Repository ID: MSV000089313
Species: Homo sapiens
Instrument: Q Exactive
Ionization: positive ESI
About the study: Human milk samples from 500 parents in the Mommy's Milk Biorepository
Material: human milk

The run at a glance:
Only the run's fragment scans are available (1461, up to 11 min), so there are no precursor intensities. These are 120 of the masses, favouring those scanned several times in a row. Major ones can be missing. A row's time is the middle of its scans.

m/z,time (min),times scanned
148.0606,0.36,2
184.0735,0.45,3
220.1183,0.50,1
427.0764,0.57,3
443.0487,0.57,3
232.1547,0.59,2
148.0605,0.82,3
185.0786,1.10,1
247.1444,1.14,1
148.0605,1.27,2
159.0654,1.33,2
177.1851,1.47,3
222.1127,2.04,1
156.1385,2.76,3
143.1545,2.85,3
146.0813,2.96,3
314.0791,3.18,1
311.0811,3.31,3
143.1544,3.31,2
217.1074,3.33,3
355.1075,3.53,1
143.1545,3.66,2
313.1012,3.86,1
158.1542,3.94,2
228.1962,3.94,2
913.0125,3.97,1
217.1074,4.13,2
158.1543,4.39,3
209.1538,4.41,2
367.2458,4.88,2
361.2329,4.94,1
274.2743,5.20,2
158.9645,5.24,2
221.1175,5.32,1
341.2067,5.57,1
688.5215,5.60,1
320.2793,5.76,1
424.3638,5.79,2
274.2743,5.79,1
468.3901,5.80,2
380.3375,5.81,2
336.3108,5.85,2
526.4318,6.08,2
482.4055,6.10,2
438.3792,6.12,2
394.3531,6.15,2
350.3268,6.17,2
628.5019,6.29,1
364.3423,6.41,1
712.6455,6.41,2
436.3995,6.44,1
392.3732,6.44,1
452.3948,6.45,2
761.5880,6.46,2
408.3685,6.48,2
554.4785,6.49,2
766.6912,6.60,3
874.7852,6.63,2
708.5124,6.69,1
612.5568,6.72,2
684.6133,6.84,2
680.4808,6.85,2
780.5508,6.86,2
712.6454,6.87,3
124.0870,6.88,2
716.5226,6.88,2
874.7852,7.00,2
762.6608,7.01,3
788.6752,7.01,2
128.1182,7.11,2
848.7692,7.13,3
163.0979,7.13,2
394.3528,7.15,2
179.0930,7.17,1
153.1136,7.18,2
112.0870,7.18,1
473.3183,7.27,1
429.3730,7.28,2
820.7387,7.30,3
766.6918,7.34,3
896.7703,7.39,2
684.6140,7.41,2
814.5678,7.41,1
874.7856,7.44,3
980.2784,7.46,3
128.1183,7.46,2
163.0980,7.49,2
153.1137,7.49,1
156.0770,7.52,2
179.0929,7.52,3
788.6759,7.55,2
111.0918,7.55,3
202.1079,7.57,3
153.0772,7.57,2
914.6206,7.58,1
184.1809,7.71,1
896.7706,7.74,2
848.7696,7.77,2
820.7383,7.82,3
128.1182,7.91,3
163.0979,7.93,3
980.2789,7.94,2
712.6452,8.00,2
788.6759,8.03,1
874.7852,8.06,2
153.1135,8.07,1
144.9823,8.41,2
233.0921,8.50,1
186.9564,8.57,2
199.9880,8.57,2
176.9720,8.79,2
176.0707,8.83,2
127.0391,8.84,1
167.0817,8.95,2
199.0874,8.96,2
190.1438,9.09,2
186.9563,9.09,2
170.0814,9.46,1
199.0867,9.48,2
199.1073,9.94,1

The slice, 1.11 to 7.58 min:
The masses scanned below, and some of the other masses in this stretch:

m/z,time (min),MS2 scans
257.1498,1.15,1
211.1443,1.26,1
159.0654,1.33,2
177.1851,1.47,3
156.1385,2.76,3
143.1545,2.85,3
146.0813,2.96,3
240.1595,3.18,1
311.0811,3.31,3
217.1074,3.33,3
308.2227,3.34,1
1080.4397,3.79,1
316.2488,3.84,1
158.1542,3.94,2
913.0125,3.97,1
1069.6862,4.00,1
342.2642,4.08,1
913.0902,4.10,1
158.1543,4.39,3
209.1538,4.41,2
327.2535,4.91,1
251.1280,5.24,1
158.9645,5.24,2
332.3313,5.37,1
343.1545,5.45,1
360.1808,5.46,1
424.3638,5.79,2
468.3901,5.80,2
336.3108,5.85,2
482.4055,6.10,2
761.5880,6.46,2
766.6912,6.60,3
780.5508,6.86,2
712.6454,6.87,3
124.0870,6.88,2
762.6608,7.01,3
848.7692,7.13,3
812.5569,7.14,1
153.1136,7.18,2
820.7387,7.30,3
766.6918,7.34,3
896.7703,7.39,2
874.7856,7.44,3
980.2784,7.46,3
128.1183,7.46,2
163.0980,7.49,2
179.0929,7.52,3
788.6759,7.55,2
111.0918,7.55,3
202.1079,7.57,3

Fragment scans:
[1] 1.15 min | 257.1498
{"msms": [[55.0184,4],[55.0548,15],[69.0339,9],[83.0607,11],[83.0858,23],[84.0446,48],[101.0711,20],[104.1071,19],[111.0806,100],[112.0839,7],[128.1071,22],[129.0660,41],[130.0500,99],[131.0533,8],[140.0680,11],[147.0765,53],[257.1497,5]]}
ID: Ion formula C12H21N2O4+; adduct and structure open. Estimated probability 1.00. Likely class: Carboxylic acids and derivatives.
Assigned peaks:
- 257.1497 precursor
- 147.0765 C5H11N2O3+
- 130.0500 C5H8NO3+
- 129.0660 C5H9N2O2+
- 128.1071 C7H14NO+
- 111.0806 C7H11O+
- 104.1071 C5H14NO+
- 101.0711 C4H9N2O+
- 84.0446 C4H6NO+
- 83.0858 C6H11+
- 83.0607 C4H7N2+
- 69.0339 C4H5O+
- 55.0548 C4H7+
- 55.0184 C3H3O+

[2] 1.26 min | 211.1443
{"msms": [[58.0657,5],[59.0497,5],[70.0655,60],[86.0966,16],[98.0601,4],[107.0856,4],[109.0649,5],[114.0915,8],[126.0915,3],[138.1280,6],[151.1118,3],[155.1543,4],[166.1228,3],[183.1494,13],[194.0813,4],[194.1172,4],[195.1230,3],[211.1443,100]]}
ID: Level 3: C11H18N2O2 | [M+H]+ | Cyclo(proline-leucine) or isomer | C1CCC2C(=O)NC(CC(C)C)C(=O)N12.
Assigned peaks:
- 211.1443 precursor
- 194.1172 C11H16NO2+ (NH3 lost)
- 183.1494 C10H19N2O+ (CO lost)
- 155.1543 C9H19N2+ (C2O2 lost)
- 138.1280 C9H16N+ (C2H3NO2 lost)
- 114.0915 C6H12NO+ (C5H7NO lost)
- 98.0601 C5H8NO+
- 86.0966 C5H12N+
- 70.0655 C4H8N+

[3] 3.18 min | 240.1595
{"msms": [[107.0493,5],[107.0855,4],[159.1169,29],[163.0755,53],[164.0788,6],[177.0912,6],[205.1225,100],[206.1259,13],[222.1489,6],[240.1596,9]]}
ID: Ion formula C13H22NO3+; adduct and structure open. Estimated probability 1.00. Likely class: Phenylpropanoic acids.
Assigned peaks:
- 240.1596 precursor
- 222.1489 C13H20NO2+ (H2O lost)
- 205.1225 C13H17O2+ (H2O + NH3 lost)
- 177.0912 C11H13O2+
- 163.0755 C10H11O2+
- 159.1169 C12H15+
- 107.0855 C8H11+
- 107.0493 C7H7O+

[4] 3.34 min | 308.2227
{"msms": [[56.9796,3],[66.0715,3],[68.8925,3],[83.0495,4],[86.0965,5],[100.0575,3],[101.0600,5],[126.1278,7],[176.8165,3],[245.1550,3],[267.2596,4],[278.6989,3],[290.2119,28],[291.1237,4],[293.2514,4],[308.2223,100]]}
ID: Ion formula C18H30NO3+; adduct and structure open. Estimated probability 0.97.
Candidates for C18H29NO3 [M+H]+, with the chance of each:
- O=C(O)CC1(CN2CC3(CCCCC3)CC2=O)CCCCC1 13%
- other 87%
Assigned peaks:
- 308.2223 precursor
- 290.2119 C18H28NO2+ (H2O lost)
- 126.1278 C8H16N+
- 101.0600 C5H9O2+
- 86.0965 C5H12N+
- 83.0495 C5H7O+

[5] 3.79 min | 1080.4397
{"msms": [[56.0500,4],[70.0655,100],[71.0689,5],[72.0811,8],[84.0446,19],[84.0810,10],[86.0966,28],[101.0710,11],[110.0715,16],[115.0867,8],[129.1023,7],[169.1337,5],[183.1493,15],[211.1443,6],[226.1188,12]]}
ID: By mass alone: 169.1337 C9H17N2O+, 129.1023 C6H13N2O+, 115.0867 C5H11N2O+, 110.0715 C5H8N3+, 101.0710 C4H9N2O+, 86.0966 C5H12N+, 84.0810 C5H10N+, 84.0446 C4H6NO+, 72.0811 C4H10N+, 70.0655 C4H8N+. Commonly read as 110.0715 (histidine immonium), 86.0966 (leucine or isoleucine immonium), 84.0446 (glutamate or glutamine fragment), though other structures fit. Formula: undetermined. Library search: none.

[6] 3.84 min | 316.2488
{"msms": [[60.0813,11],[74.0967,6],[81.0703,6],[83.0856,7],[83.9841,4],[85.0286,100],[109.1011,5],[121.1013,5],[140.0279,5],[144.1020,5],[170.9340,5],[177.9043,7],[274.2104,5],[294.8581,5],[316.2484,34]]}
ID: Ion formula C17H34NO4+; adduct and structure open. Estimated probability 1.00. Likely class: Fatty Acyls.
Assigned peaks:
- 316.2484 precursor
- 144.1020 C7H14NO2+
- 121.1013 C9H13+
- 109.1011 C8H13+
- 85.0286 C4H5O2+
- 83.0856 C6H11+
- 81.0703 C6H9+
- 74.0967 C4H12N+
- 60.0813 C3H10N+

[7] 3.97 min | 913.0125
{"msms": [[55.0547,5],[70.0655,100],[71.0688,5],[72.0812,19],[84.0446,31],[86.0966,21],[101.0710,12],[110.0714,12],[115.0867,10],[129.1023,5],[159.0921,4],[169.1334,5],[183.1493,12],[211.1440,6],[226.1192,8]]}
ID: By mass alone: 115.0867 C5H11N2O+, 110.0714 C5H8N3+, 101.0710 C4H9N2O+, 86.0966 C5H12N+, 84.0446 C4H6NO+, 72.0812 C4H10N+, 70.0655 C4H8N+, 55.0547 C4H7+. Commonly read as 86.0966 (leucine or isoleucine immonium), 84.0446 (glutamate or glutamine fragment), 70.0655 (proline immonium), though other structures fit. Formula: undetermined. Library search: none.

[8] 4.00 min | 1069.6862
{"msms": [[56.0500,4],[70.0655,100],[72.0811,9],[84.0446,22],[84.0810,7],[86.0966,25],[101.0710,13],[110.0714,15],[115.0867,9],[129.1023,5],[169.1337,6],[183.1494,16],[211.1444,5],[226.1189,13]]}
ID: By mass alone: 169.1337 C9H17N2O+, 115.0867 C5H11N2O+, 110.0714 C5H8N3+, 101.0710 C4H9N2O+, 86.0966 C5H12N+, 84.0810 C5H10N+, 84.0446 C4H6NO+, 72.0811 C4H10N+, 70.0655 C4H8N+. Commonly read as 86.0966 (leucine or isoleucine immonium), 84.0446 (glutamate or glutamine fragment), 70.0655 (proline immonium), though other structures fit. Formula: undetermined. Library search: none.

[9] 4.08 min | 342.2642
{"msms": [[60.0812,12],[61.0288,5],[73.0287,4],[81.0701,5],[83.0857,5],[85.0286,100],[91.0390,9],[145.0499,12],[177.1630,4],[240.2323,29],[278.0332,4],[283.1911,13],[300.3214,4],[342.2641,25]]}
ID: Level 3: CAR 12:1 | C19H35NO4 | [M+H]+.
Assigned peaks:
- 342.2641 precursor
- 283.1911 C16H27O4+ (C3H9N lost)
- 240.2323 C15H30NO+
- 177.1630 C13H21+
- 145.0499 C6H9O4+
- 91.0390 C3H7O3+
- 85.0286 C4H5O2+
- 83.0857 C6H11+
- 81.0701 C6H9+
- 73.0287 C3H5O2+
- 61.0288 C2H5O2+
- 60.0812 C3H10N+

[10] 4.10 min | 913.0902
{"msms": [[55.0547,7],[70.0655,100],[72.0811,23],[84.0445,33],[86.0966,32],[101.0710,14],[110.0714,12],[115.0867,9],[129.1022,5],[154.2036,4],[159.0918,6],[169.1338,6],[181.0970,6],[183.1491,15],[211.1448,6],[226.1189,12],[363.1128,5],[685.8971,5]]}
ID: By mass alone: 169.1338 C9H17N2O+, 159.0918 C10H11N2+, 115.0867 C5H11N2O+, 110.0714 C5H8N3+, 101.0710 C4H9N2O+, 86.0966 C5H12N+, 84.0445 C4H6NO+, 72.0811 C4H10N+, 70.0655 C4H8N+, 55.0547 C4H7+. Commonly read as 86.0966 (leucine or isoleucine immonium), 84.0445 (glutamate or glutamine fragment), 70.0655 (proline immonium), though other structures fit. Formula: undetermined. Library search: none.

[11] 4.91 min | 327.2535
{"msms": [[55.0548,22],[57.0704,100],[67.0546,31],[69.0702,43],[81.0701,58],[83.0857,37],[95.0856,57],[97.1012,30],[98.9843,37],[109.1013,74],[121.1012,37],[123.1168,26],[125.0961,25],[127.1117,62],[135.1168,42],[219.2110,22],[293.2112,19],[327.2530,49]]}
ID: Ion formula C19H35O4+; adduct and structure open. Estimated probability 1.00.
Assigned peaks:
- 327.2530 precursor
- 293.2112 C18H29O3+
- 219.2110 C16H27+
- 135.1168 C10H15+
- 127.1117 C8H15O+
- 125.0961 C8H13O+
- 123.1168 C9H15+
- 121.1012 C9H13+
- 109.1013 C8H13+
- 97.1012 C7H13+
- 95.0856 C7H11+
- 83.0857 C6H11+
- 81.0701 C6H9+
- 69.0702 C5H9+
- 67.0546 C5H7+
- 57.0704 C4H9+
- 55.0548 C4H7+

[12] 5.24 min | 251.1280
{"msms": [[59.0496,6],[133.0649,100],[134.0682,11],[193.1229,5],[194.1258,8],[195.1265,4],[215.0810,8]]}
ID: C14H19O4+; most likely C14H18O4 as [M+H]+. No structure assigned. Estimated probability 0.95. Likely class: Benzene and substituted derivatives.
Assigned peaks:
- 193.1229 C12H17O2+ (C2H2O2 lost)
- 133.0649 C9H9O+
- 59.0496 C3H7O+

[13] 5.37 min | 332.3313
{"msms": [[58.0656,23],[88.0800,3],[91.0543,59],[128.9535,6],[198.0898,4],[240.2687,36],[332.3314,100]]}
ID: Ion formula C23H42N+; adduct and structure open. Estimated probability 1.00. Likely class: Benzene and substituted derivatives.
Assigned peaks:
- 332.3314 precursor
- 240.2687 C16H34N+ (C7H8 lost)
- 91.0543 C7H7+
- 58.0656 C3H8N+

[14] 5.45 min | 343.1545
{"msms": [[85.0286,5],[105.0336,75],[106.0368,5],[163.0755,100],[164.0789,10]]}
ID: [M+H]+ of C20H22O5; best candidate, uncertain: Di(propylene glycol) dibenzoate, CC(COCC(C)OC(=O)c1ccccc1)OC(=O)c1ccccc1. Estimated probability 0.60. Likely class: Benzene and substituted derivatives.
Candidates for C20H22O5 [M+H]+, with the chance of each:
- Di(propylene glycol) dibenzoate, CC(COCC(C)OC(=O)c1ccccc1)OC(=O)c1ccccc1 60%
- 2-(2-benzoyloxypropoxy)propyl benzoate, CC(COC(=O)c1ccccc1)OCC(C)OC(=O)c1ccccc1 11%
- 3-(3-benzoyloxypropoxy)propyl benzoate, O=C(OCCCOCCCOC(=O)c1ccccc1)c1ccccc1 10%
- 2-(1-benzoyloxypropan-2-yloxy)propyl benzoate, CC(COC(=O)c1ccccc1)OC(C)COC(=O)c1ccccc1 9%
- other 10%
Assigned peaks:
- 163.0755 C10H11O2+
- 105.0336 C7H5O+
- 85.0286 C4H5O2+

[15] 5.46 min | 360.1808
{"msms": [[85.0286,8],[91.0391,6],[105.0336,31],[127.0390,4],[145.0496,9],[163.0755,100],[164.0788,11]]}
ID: Comes out with scan 14, and together they fit one molecule, C20H22O5, as [M+H]+ there and [M+NH4]+ here. The ion is then C20H26NO5+.
Assigned peaks:
- 163.0755 C10H11O2+
- 145.0496 C6H9O4+
- 127.0390 C6H7O3+
- 105.0336 C7H5O+
- 91.0391 C3H7O3+
- 85.0286 C4H5O2+

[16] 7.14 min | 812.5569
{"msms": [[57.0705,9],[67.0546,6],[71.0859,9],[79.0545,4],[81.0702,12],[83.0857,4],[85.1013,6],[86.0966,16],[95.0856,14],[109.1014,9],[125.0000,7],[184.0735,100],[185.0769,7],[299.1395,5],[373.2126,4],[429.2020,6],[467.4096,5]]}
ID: By mass alone: 109.1014 C8H13+, 95.0856 C7H11+, 86.0966 C5H12N+, 85.1013 C6H13+, 81.0702 C6H9+, 71.0859 C5H11+, 67.0546 C5H7+. Formula: undetermined. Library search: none.

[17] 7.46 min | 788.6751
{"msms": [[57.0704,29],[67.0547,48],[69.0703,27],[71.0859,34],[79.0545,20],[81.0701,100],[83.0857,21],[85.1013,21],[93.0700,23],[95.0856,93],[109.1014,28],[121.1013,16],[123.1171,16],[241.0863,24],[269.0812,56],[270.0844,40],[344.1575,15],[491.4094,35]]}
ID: Ion formula C47H91NNaO6+; adduct and structure open. This ion alone may not settle the call. Estimated probability 0.94.
Assigned peaks:
- 491.4094 C31H55O4+
- 123.1171 C9H15+
- 121.1013 C9H13+
- 109.1014 C8H13+
- 95.0856 C7H11+
- 93.0700 C7H9+
- 85.1013 C6H13+
- 83.0857 C6H11+
- 81.0701 C6H9+
- 79.0545 C6H7+
- 71.0859 C5H11+
- 69.0703 C5H9+
- 67.0547 C5H7+
- 57.0704 C4H9+

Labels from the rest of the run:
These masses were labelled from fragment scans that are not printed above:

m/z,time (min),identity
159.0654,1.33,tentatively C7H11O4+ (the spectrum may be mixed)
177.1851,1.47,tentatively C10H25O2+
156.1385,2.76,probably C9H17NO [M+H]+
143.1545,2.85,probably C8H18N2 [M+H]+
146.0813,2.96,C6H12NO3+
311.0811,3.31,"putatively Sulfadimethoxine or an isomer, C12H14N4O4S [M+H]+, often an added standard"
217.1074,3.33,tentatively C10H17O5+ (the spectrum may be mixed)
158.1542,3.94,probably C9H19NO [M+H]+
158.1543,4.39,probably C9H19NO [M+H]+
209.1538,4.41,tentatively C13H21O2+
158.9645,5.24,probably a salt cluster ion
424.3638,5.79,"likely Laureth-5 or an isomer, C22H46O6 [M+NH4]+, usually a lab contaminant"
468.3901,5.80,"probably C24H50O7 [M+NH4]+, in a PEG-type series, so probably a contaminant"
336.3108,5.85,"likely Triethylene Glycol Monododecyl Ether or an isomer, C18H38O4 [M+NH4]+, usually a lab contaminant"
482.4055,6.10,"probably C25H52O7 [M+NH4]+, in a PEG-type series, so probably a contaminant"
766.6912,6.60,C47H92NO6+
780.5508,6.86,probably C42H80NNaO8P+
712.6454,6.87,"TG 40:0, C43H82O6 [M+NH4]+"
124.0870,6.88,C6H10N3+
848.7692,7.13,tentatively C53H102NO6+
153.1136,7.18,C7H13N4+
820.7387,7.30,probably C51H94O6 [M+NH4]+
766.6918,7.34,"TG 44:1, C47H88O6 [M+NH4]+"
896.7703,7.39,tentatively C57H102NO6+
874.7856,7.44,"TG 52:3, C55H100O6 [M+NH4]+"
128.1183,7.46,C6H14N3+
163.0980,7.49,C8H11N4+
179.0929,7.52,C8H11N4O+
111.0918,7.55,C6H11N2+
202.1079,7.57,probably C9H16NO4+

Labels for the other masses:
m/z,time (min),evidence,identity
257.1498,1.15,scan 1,C12H21N2O4+
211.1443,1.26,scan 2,"tentatively Cyclo(proline-leucine) or an isomer, C11H18N2O2 [M+H]+"
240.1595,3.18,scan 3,C13H22NO3+
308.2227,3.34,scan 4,C18H30NO3+
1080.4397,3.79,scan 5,unknown
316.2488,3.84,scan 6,C17H34NO4+
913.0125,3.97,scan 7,unknown
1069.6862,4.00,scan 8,unknown
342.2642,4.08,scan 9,"CAR 12:1, C19H35NO4 [M+H]+"
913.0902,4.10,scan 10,unknown
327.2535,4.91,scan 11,C19H35O4+
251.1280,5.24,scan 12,probably C14H18O4 [M+H]+
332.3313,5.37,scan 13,C23H42N+
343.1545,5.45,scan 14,"tentatively Di(propylene glycol) dibenzoate, C20H22O5 [M+H]+, usually a lab contaminant"
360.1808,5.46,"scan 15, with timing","probably [M+NH4]+ of the molecule that gives 343.1545 (tentatively Di(propylene glycol) dibenzoate), usually a lab contaminant"
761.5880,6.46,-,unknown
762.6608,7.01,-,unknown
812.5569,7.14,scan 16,unknown
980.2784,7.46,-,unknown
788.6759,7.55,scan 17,probably C47H91NNaO6+

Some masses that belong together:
- At 5.45 min, 2 masses probably come from one molecule, tentatively Di(propylene glycol) dibenzoate (C20H22O5), usually a lab contaminant: 343.1545 [M+H]+ and 360.1808 [M+NH4]+.